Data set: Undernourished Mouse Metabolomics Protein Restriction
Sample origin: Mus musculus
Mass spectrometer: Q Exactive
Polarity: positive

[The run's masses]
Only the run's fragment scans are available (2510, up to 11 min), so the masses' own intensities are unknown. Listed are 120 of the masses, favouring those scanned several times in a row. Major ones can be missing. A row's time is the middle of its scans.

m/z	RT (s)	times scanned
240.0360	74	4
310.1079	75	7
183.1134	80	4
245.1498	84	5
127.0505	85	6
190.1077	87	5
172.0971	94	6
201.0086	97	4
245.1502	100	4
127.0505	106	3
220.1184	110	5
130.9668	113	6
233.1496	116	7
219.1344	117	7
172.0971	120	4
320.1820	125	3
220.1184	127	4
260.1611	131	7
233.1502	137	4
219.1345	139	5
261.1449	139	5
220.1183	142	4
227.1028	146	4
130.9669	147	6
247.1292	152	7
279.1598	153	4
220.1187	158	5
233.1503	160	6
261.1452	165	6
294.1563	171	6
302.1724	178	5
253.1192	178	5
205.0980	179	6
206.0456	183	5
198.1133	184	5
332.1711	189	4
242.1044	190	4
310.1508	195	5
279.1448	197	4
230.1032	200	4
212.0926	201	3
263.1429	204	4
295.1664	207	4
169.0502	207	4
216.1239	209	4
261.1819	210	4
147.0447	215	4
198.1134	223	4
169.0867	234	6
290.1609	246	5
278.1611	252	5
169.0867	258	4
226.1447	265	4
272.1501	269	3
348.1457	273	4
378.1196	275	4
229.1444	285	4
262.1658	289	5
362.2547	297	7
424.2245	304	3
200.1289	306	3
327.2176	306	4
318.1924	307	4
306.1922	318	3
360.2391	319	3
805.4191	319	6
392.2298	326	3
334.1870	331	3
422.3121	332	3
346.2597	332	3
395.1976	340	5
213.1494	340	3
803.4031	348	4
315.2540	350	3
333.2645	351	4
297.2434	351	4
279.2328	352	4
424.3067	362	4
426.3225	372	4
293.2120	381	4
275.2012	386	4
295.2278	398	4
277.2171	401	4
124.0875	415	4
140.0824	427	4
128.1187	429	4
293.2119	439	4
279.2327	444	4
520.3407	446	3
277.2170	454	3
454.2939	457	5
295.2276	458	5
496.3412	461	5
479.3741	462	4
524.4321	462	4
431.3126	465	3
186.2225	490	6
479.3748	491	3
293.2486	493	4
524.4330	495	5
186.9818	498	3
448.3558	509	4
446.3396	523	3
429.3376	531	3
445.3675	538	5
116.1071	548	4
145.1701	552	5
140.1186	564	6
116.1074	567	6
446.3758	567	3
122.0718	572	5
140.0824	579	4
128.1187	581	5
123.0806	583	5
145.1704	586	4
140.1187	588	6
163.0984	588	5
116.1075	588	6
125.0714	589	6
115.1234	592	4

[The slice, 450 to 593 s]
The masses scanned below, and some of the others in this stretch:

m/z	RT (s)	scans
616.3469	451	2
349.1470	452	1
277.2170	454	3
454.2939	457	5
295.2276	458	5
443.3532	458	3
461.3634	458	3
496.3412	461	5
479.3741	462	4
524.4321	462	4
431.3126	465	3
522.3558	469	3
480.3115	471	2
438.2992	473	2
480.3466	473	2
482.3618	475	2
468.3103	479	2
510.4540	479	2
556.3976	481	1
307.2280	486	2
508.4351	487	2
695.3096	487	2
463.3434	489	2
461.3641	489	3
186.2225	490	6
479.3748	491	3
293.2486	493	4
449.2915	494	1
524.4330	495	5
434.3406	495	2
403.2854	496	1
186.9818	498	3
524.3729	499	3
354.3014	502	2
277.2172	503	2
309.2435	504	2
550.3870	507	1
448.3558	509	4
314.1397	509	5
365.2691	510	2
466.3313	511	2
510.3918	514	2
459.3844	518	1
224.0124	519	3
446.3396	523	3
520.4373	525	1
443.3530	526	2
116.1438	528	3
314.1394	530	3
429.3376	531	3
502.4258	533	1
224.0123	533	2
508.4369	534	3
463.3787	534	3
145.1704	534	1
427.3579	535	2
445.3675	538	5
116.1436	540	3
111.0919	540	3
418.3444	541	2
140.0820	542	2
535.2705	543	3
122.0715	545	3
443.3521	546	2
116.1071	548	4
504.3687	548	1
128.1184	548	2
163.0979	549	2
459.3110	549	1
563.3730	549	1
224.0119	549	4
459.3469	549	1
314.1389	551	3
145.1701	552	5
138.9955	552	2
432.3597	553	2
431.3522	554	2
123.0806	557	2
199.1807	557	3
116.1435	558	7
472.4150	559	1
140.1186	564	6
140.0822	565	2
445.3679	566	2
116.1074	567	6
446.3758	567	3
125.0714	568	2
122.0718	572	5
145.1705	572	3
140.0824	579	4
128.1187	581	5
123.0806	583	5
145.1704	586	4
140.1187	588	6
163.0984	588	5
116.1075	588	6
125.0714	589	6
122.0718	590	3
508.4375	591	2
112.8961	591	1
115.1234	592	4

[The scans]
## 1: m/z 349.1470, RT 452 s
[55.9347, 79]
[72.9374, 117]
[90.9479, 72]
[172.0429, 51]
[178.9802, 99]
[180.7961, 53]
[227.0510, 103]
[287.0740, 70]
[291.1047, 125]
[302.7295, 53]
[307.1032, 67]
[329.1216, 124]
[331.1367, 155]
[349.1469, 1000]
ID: Tentative composition C20H18FN4O+.

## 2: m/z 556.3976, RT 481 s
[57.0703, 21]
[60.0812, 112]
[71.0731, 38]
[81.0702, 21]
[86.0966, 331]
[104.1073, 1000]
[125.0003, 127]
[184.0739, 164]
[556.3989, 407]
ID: Fragments with one fitting formula: 104.1073 C5H14NO+, 86.0966 C5H12N+, 60.0812 C3H10N+. Often a marker: 104.1073 (choline); isomers are possible. Tentative formulas, best first: C27H59NO8P+ 0.22. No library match.

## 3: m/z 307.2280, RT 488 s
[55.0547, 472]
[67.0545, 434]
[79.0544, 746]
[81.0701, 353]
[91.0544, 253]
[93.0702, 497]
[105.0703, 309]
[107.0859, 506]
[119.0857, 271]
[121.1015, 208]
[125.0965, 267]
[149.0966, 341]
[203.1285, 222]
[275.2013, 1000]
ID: A weak lead: FA 18:4;O methyl ester, C19H30O3, [M+H]+.
Fragment ions:
275.2013: C18H27O2+ (CH4O lost)
149.0966: C10H13O+
125.0965: C8H13O+
121.1015: C9H13+
119.0857: C9H11+
107.0859: C8H11+
105.0703: C8H9+
93.0702: C7H9+
91.0544: C7H7+
81.0701: C6H9+
79.0544: C6H7+
67.0545: C5H7+
55.0547: C4H7+

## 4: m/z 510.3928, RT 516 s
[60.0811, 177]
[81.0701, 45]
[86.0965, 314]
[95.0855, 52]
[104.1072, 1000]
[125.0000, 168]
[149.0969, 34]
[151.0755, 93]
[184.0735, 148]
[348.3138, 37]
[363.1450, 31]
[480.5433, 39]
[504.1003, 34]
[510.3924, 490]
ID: Ion C26H57NO6P+, likely [M+H]+ of C26H56NO6P; structure open. Class: Glycerophospholipids.
Fragment ions:
510.3924: C26H57NO6P+ precursor
184.0735: C5H15NO4P+
151.0755: C9H11O2+
125.0000: C2H6O4P+
104.1072: C5H14NO+
95.0855: C7H11+
86.0965: C5H12N+
81.0701: C6H9+
60.0811: C3H10N+

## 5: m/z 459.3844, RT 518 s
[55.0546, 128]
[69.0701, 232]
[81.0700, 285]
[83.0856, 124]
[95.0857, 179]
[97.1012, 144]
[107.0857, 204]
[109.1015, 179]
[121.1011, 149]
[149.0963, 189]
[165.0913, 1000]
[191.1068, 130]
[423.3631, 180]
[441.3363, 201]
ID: Ion C30H51O3+, likely [M+H]+ of C30H50O3; structure open. Class: Prenol lipids.
Fragment ions:
423.3631: C30H47O+ (2 H2O lost)
191.1068: C12H15O2+
165.0913: C10H13O2+
149.0963: C10H13O+
121.1011: C9H13+
109.1015: C8H13+
107.0857: C8H11+
97.1012: C7H13+
95.0857: C7H11+
83.0856: C6H11+
81.0700: C6H9+
69.0701: C5H9+
55.0546: C4H7+
Ranked candidates for C30H50O3 [M+H]+:
CC(=O)C(C)CCCC(C)CCCC(C)CCCC1(C)CCc2c(C)c(O)c(C)c(C)c2O1, p=12%
not listed, p=88%

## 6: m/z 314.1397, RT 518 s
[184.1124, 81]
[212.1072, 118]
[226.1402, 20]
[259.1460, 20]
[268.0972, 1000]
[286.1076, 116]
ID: Tentatively Coumarin 314, CCOC(=O)c1cc2cc3c4c(c2oc1=O)CCCN4CCC3 (C18H19NO4, [M+H]+). Class: Coumarins and derivatives.
Fragment ions:
286.1076: C16H16NO4+ (C2H4 lost)
268.0972: C16H14NO3+ (C2H6O lost)
212.1072: C14H14NO+
184.1124: C13H14N+
Ranked candidates for C18H19NO4 [M+H]+:
Coumarin 314, CCOC(=O)c1cc2cc3c4c(c2oc1=O)CCCN4CCC3, p=52%
not listed, p=48%

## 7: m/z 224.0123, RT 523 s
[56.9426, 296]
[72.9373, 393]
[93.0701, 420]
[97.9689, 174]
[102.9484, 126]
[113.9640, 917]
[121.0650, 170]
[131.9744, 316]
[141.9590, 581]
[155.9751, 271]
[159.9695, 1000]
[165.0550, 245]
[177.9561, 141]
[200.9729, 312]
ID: Reads as inorganic or metal-containing ion.

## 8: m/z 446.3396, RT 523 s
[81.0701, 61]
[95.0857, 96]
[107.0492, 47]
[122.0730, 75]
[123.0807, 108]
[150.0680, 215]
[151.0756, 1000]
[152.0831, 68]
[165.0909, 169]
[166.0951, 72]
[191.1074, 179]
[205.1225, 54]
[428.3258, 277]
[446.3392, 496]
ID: Fragments with one fitting formula: 123.0807 C8H11O+, 95.0857 C7H11+, 81.0701 C6H9+. No confident formula. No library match.

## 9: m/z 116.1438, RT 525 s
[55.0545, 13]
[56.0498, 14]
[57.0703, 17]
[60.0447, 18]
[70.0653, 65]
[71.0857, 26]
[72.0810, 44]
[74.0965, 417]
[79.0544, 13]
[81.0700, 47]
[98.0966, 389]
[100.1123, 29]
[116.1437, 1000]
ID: Ion C7H18N+, likely [M+H]+ of C7H17N; structure open.

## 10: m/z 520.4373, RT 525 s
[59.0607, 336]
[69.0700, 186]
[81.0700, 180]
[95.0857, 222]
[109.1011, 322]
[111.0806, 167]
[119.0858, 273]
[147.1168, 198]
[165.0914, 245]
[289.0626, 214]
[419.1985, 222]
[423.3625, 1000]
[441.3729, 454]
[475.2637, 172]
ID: Tentative composition C32H58NO4+.
Fragment ions:
441.3729: C30H49O2+
423.3625: C30H47O+
165.0914: C10H13O2+
147.1168: C11H15+
119.0858: C9H11+
111.0806: C7H11O+
109.1011: C8H13+
95.0857: C7H11+
81.0700: C6H9+
69.0700: C5H9+

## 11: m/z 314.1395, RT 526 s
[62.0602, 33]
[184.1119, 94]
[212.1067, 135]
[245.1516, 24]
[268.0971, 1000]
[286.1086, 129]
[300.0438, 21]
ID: Tentatively Coumarin 314, CCOC(=O)c1cc2cc3c4c(c2oc1=O)CCCN4CCC3 (C18H19NO4, [M+H]+). Class: Coumarins and derivatives.
Fragment ions:
286.1086: C16H16NO4+ (C2H4 lost)
268.0971: C16H14NO3+ (C2H6O lost)
212.1067: C14H14NO+
184.1119: C13H14N+
Ranked candidates for C18H19NO4 [M+H]+:
Coumarin 314, CCOC(=O)c1cc2cc3c4c(c2oc1=O)CCCN4CCC3, p=52%
not listed, p=48%

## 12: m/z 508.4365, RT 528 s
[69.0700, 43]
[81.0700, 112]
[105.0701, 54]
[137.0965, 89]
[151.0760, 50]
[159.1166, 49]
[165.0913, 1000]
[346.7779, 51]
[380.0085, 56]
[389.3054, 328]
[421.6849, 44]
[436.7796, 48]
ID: Ion C31H58NO4+, likely [M+NH4]+ of C31H54O4; structure open.
Fragment ions:
165.0913: C10H13O2+
159.1166: C12H15+
151.0760: C9H11O2+
137.0965: C9H13O+
105.0701: C8H9+
81.0700: C6H9+
69.0700: C5H9+

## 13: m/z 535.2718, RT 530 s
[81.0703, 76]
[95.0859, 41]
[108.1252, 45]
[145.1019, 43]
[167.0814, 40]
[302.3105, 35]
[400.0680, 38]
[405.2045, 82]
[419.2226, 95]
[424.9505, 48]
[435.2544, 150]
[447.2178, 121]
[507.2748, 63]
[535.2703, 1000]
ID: Neutral losses: CO to 507.2748. Fragments with one fitting formula: 145.1019 C11H13+, 95.0859 C7H11+, 81.0703 C6H9+. Tentative formulas, best first: C33H35N4O3+ 0.09. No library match.

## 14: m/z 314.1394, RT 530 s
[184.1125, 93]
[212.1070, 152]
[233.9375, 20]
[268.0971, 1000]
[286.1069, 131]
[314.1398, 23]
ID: Tentatively Coumarin 314, CCOC(=O)c1cc2cc3c4c(c2oc1=O)CCCN4CCC3 (C18H19NO4, [M+H]+). Class: Coumarins and derivatives.
Fragment ions:
314.1398: C18H20NO4+ precursor
286.1069: C16H16NO4+ (C2H4 lost)
268.0971: C16H14NO3+ (C2H6O lost)
212.1070: C14H14NO+
184.1125: C13H14N+
Ranked candidates for C18H19NO4 [M+H]+:
Coumarin 314, CCOC(=O)c1cc2cc3c4c(c2oc1=O)CCCN4CCC3, p=52%
not listed, p=48%

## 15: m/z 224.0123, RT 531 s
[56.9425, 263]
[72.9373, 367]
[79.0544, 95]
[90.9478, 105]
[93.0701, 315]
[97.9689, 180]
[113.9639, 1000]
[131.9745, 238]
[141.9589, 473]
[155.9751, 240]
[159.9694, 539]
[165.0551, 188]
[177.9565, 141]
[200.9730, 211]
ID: Reads as inorganic or metal-containing ion.

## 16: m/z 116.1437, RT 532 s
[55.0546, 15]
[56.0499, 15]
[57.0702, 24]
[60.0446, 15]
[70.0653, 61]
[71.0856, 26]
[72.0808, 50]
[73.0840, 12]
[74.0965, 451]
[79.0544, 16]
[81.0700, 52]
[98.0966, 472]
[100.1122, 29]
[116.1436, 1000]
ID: Ion C7H18N+, likely [M+H]+ of C7H17N; structure open.

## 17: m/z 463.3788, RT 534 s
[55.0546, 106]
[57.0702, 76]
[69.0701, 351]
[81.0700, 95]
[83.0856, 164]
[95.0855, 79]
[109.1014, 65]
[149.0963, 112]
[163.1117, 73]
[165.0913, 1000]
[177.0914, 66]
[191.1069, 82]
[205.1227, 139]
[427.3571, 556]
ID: [M+H]+ of C29H50O4; a weak lead is Cc1c(C)c2c(c(C)c1O)CCC(C)(CCCC(C)CCCC(C)(O)CCCC(C)(C)O)O2 or something close to it. Class: Prenol lipids.
Fragment ions:
427.3571: C29H47O2+ (2 H2O lost)
205.1227: C13H17O2+
191.1069: C12H15O2+
177.0914: C11H13O2+
165.0913: C10H13O2+
163.1117: C11H15O+
149.0963: C10H13O+
109.1014: C8H13+
95.0855: C7H11+
83.0856: C6H11+
81.0700: C6H9+
69.0701: C5H9+
57.0702: C4H9+
55.0546: C4H7+
Ranked candidates for C29H50O4 [M+H]+:
Cc1c(C)c2c(c(C)c1O)CCC(C)(CCCC(C)CCCC(C)(O)CCCC(C)(C)O)O2, p=15%
Cc1c(C)c2c(c(C)c1O)CCC(C)(CCCC(C)CC(O)CC(C)CCCC(C)(C)O)O2, p=5%
not listed, p=80%

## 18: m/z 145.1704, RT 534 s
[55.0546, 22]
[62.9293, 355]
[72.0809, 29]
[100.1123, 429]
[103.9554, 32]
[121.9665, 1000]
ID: Ion C8H21N2+, likely [M+H]+ of C8H20N2; structure open. Some main peaks are unassigned, so the spectrum may be mixed.

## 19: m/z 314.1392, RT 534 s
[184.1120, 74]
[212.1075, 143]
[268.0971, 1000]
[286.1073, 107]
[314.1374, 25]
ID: Tentatively Coumarin 314, CCOC(=O)c1cc2cc3c4c(c2oc1=O)CCCN4CCC3 (C18H19NO4, [M+H]+). Class: Coumarins and derivatives.
Fragment ions:
314.1374: C18H20NO4+ precursor
286.1073: C16H16NO4+ (C2H4 lost)
268.0971: C16H14NO3+ (C2H6O lost)
212.1075: C14H14NO+
184.1120: C13H14N+
Ranked candidates for C18H19NO4 [M+H]+:
Coumarin 314, CCOC(=O)c1cc2cc3c4c(c2oc1=O)CCCN4CCC3, p=52%
not listed, p=48%

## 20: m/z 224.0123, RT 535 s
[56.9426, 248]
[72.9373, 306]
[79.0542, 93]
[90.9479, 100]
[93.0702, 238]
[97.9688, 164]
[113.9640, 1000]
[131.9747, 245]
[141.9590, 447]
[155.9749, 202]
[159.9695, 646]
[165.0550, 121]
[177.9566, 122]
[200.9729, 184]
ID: Reads as inorganic or metal-containing ion.

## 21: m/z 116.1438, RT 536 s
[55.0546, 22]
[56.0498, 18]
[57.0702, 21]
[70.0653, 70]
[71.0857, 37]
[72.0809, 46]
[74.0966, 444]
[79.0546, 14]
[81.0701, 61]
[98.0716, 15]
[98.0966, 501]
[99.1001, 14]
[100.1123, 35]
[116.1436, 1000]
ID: Ion C7H18N+, likely [M+H]+ of C7H17N; structure open.

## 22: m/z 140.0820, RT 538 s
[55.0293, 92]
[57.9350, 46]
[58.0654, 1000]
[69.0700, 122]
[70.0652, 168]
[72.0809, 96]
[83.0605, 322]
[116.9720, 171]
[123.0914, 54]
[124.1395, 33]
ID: Ion C6H10N3O+, likely [M+H]+ of C6H9N3O; structure open.
Fragment ions:
83.0605: C4H7N2+ (C2H3NO lost)
72.0809: C4H10N+ (C2N2O lost)
70.0652: C4H8N+ (C2H2N2O lost)
69.0700: C5H9+ (CHN3O lost)
58.0654: C3H8N+ (C3H2N2O lost)
55.0293: C2H3N2+ (C4H7NO lost)

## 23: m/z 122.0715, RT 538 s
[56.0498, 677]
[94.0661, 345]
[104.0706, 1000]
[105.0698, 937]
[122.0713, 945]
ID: Elutes with scan 22, and together they fit one molecule, C6H9N3O, as [M+H]+ there and [M+H-H2O]+ here. So this ion is probably C6H8N3+.

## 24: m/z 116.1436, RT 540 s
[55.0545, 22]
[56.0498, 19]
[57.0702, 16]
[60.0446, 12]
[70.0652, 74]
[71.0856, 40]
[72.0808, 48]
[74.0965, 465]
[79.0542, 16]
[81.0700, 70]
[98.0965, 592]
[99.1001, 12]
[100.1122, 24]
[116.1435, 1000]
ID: Ion C7H18N+, likely [M+H]+ of C7H17N; structure open.

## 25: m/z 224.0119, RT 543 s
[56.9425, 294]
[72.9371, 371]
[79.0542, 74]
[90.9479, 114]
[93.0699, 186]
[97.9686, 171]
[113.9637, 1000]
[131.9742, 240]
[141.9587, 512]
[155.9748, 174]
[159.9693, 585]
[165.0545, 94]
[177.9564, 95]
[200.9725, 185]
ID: Reads as inorganic or metal-containing ion.

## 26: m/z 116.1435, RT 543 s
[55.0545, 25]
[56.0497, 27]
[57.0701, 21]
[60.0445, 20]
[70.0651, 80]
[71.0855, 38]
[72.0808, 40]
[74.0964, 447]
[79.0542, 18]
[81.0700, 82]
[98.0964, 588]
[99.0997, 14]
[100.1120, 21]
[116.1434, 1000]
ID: Ion C7H18N+, likely [M+H]+ of C7H17N; structure open.

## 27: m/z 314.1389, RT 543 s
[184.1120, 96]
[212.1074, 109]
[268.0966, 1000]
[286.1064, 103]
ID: Tentatively Coumarin 314, CCOC(=O)c1cc2cc3c4c(c2oc1=O)CCCN4CCC3 (C18H19NO4, [M+H]+). Class: Coumarins and derivatives.
Fragment ions:
268.0966: C16H14NO3+ (C2H6O lost)
212.1074: C14H14NO+
184.1120: C13H14N+
Ranked candidates for C18H19NO4 [M+H]+:
Coumarin 314, CCOC(=O)c1cc2cc3c4c(c2oc1=O)CCCN4CCC3, p=52%
not listed, p=48%

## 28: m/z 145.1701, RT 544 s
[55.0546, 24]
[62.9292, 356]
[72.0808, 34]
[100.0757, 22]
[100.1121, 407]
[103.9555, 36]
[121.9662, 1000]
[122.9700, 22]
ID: Ion C8H21N2+, likely [M+H]+ of C8H20N2; structure open. Some main peaks are unassigned, so the spectrum may be mixed.

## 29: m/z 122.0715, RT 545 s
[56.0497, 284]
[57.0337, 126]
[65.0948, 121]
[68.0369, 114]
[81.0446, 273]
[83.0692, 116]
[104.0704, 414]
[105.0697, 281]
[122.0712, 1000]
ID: Appears at about the same time as scan 22, and together they fit one molecule, C6H9N3O, as [M+H]+ there and [M+H-H2O]+ here. That would make the ion C6H8N3+.

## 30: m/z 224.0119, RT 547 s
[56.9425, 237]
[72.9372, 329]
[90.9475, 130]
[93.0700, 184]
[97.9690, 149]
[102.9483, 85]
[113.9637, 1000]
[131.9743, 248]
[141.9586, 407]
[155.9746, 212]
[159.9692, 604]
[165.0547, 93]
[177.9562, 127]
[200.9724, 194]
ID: Reads as inorganic or metal-containing ion.

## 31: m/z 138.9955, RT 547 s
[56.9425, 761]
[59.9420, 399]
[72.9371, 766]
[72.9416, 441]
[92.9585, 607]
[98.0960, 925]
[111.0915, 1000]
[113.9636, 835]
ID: Reads as inorganic or metal-containing ion.

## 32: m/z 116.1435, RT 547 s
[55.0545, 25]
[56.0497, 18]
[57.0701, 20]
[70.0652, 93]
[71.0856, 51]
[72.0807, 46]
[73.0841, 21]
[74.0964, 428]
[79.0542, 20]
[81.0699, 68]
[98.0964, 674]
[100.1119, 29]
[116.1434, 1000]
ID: Ion C7H18N+, likely [M+H]+ of C7H17N; structure open.

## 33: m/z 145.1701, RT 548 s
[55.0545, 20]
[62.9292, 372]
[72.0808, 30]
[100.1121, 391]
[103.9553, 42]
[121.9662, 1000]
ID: Ion C8H21N2+, likely [M+H]+ of C8H20N2; structure open. Some main peaks are unassigned, so the spectrum may be mixed.

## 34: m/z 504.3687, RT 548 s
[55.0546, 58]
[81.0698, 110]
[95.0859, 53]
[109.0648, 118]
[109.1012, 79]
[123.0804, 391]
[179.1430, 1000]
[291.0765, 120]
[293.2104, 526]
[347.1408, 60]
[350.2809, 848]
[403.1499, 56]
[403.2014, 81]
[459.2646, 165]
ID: Tentative formulas, best first: C30H50NO5+ 0.52. If C30H50NO5+: fragments: 293.2104 C18H29O3+, 179.1430 C12H19O+, 123.0804 C8H11O+, 109.1012 C8H13+, 109.0648 C7H9O+, 95.0859 C7H11+, 81.0698 C6H9+, 55.0546 C4H7+. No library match.

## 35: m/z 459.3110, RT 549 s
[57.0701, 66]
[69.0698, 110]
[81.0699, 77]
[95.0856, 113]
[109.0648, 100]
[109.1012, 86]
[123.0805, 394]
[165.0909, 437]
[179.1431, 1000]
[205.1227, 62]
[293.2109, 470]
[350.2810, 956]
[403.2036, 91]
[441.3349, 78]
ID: Tentative formulas, best first: C28H43O5+ 0.67. If C28H43O5+: peaks explained: 293.2109 C18H29O3+, 205.1227 C13H17O2+, 179.1431 C12H19O+, 165.0909 C10H13O2+, 123.0805 C8H11O+, 109.1012 C8H13+, 109.0648 C7H9O+, 95.0856 C7H11+, 81.0699 C6H9+, 69.0698 C5H9+, 57.0701 C4H9+. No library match.

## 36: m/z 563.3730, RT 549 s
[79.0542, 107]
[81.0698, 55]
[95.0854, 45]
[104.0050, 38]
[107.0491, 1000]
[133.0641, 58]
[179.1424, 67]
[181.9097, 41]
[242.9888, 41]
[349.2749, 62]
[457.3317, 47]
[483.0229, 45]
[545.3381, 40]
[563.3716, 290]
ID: Fragments with one fitting formula: 81.0698 C6H9+, 79.0542 C6H7+. No confident formula. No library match.

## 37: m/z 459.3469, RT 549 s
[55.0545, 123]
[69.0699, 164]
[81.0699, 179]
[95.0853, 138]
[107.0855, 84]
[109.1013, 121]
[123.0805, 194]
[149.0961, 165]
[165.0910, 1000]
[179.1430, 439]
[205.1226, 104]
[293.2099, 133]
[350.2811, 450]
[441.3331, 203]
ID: Tentative composition C29H47O4+. Class: Prenol lipids.
Fragment ions:
350.2811: C22H38O3+•
205.1226: C13H17O2+
179.1430: C12H19O+
165.0910: C10H13O2+
149.0961: C10H13O+
123.0805: C8H11O+
109.1013: C8H13+
107.0855: C8H11+
95.0853: C7H11+
81.0699: C6H9+
69.0699: C5H9+
55.0545: C4H7+

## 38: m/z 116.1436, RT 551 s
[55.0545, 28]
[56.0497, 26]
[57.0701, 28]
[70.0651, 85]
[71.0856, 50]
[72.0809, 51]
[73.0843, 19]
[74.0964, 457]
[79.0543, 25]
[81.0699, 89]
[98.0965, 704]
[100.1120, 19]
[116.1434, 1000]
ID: Ion C7H18N+, likely [M+H]+ of C7H17N; structure open.

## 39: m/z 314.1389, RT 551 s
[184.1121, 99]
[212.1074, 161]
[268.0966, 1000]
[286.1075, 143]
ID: Tentatively Coumarin 314, CCOC(=O)c1cc2cc3c4c(c2oc1=O)CCCN4CCC3 (C18H19NO4, [M+H]+). Class: Coumarins and derivatives.
Fragment ions:
286.1075: C16H16NO4+ (C2H4 lost)
268.0966: C16H14NO3+ (C2H6O lost)
212.1074: C14H14NO+
184.1121: C13H14N+
Ranked candidates for C18H19NO4 [M+H]+:
Coumarin 314, CCOC(=O)c1cc2cc3c4c(c2oc1=O)CCCN4CCC3, p=52%
not listed, p=48%

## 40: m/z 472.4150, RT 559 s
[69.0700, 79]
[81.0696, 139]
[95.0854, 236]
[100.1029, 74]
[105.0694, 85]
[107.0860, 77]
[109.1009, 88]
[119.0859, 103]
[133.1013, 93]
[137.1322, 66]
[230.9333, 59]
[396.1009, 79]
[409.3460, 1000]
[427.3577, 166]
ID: Neutral losses: C2H7N to 427.3577. Tentative formulas, best first: C31H54NO2+ 0.61. Top candidate: [M+H]+ of C31H53NO2. If C31H54NO2+: fragment formulas: 427.3577 C29H47O2+, 409.3460 C29H45O+, 137.1322 C10H17+, 133.1013 C10H13+, 119.0859 C9H11+, 109.1009 C8H13+, 107.0860 C8H11+, 105.0694 C8H9+, 95.0854 C7H11+, 81.0696 C6H9+, 69.0700 C5H9+. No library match.

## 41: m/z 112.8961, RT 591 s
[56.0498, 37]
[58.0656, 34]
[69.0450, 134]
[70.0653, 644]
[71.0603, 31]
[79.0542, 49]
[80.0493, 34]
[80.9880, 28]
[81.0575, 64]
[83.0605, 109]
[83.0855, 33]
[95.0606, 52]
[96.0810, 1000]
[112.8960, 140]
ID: No confident formula. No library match.

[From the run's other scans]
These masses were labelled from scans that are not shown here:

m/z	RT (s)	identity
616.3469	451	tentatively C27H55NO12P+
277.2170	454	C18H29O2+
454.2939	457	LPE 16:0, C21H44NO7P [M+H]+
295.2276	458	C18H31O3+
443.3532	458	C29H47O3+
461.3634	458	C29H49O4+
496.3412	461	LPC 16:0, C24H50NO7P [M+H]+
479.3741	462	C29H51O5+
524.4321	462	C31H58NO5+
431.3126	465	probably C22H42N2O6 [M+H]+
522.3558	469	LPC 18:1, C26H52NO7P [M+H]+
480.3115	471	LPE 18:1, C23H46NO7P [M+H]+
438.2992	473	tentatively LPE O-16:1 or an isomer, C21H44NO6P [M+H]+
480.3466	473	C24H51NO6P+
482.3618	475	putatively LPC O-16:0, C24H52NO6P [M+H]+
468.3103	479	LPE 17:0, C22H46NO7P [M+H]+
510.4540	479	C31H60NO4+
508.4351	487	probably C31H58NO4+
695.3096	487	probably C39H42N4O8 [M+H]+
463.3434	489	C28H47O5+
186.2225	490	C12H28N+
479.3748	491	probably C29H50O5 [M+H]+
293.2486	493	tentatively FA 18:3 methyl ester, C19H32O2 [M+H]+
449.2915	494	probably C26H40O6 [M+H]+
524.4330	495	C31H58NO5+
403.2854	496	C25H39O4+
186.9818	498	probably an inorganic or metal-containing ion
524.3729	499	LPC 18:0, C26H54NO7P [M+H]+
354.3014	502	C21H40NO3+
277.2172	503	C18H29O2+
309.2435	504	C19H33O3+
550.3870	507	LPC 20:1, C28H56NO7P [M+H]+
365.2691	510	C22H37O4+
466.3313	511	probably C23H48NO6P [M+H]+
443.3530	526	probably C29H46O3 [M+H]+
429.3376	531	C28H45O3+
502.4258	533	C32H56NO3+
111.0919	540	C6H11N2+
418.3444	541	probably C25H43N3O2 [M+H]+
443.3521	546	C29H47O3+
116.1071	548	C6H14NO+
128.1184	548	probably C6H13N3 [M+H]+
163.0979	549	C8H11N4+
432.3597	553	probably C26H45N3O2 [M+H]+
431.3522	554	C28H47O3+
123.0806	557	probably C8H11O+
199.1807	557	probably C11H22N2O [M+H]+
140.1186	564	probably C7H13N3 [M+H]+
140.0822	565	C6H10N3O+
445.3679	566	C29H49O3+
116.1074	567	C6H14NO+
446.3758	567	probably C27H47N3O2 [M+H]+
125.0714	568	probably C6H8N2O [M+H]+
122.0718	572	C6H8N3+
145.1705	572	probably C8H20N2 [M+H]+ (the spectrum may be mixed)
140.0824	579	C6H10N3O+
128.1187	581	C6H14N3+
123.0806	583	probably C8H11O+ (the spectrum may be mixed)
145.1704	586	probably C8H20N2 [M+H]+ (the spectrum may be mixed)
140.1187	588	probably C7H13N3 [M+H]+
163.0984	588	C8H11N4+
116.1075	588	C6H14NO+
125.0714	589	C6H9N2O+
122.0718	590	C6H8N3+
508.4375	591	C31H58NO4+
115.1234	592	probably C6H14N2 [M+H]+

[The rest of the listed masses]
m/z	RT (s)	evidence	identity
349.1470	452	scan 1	tentatively C20H18FN4O+
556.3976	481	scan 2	unassigned
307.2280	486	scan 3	tentatively FA 18:4;O methyl ester, C19H30O3 [M+H]+
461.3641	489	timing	probably [M+H-H2O]+ of the molecule that gives 479.3748 (C29H50O5)
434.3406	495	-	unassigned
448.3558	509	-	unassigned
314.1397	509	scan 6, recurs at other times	tentatively Coumarin 314, C18H19NO4 [M+H]+, usually a lab contaminant (perhaps background, or a peak's tail)
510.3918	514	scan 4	probably C26H56NO6P [M+H]+
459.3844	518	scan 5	probably C30H50O3 [M+H]+
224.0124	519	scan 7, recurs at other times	probably an inorganic or metal-containing ion (perhaps background, or a peak's tail)
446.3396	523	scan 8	unassigned
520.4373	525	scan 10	tentatively C32H58NO4+
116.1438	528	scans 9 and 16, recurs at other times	probably C7H17N [M+H]+ (perhaps background, or a peak's tail)
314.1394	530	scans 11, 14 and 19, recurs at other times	tentatively Coumarin 314, C18H19NO4 [M+H]+, usually a lab contaminant (perhaps background, or a peak's tail)
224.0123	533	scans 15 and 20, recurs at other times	probably an inorganic or metal-containing ion (perhaps background, or a peak's tail)
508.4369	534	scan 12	probably C31H54O4 [M+NH4]+
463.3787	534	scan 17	tentatively Cc1c(C)c2c(c(C)c1O)CCC(C)(CCCC(C)CCCC(C)(O)CCCC(C)(C)O)O2 or an isomer, C29H50O4 [M+H]+
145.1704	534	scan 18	probably C8H20N2 [M+H]+ (the spectrum may be mixed)
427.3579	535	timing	probably [M+H-2H2O]+ of the molecule that gives 463.3787 (C29H50O4)
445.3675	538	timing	probably [M+H-H2O]+ of the molecule that gives 463.3787 (C29H50O4)
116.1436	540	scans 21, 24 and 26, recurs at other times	probably C7H17N [M+H]+ (perhaps background, or a peak's tail)
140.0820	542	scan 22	probably C6H9N3O [M+H]+
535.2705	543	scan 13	unassigned
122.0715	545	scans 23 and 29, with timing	probably [M+H-H2O]+ of the molecule that gives 140.0820 (C6H9N3O)
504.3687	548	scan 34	unassigned
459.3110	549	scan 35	unassigned
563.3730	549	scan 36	unassigned
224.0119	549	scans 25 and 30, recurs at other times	probably an inorganic or metal-containing ion (perhaps background, or a peak's tail)
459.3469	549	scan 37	tentatively C29H47O4+
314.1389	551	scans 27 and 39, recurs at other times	tentatively Coumarin 314, C18H19NO4 [M+H]+, usually a lab contaminant (perhaps background, or a peak's tail)
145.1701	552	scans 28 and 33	probably C8H20N2 [M+H]+ (the spectrum may be mixed)
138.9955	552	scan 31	probably an inorganic or metal-containing ion
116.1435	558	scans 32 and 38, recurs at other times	probably C7H17N [M+H]+ (perhaps background, or a peak's tail)
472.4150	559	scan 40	unassigned
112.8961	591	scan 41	unassigned

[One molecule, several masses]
- At 491 s, 2 masses probably come from one molecule, C29H50O5: 479.3748 [M+H]+ and 461.3641 [M+H-H2O]+.
- At 534 s, 3 masses probably come from one molecule, tentatively Cc1c(C)c2c(c(C)c1O)CCC(C)(CCCC(C)CCCC(C)(O)CCCC(C)(C)O)O2 or an isomer (C29H50O4): 463.3787 [M+H]+, 445.3675 [M+H-H2O]+ and 427.3579 [M+H-2H2O]+.
- At 542 s, 2 masses probably come from one molecule, C6H9N3O: 140.0820 [M+H]+ and 122.0715 [M+H-H2O]+.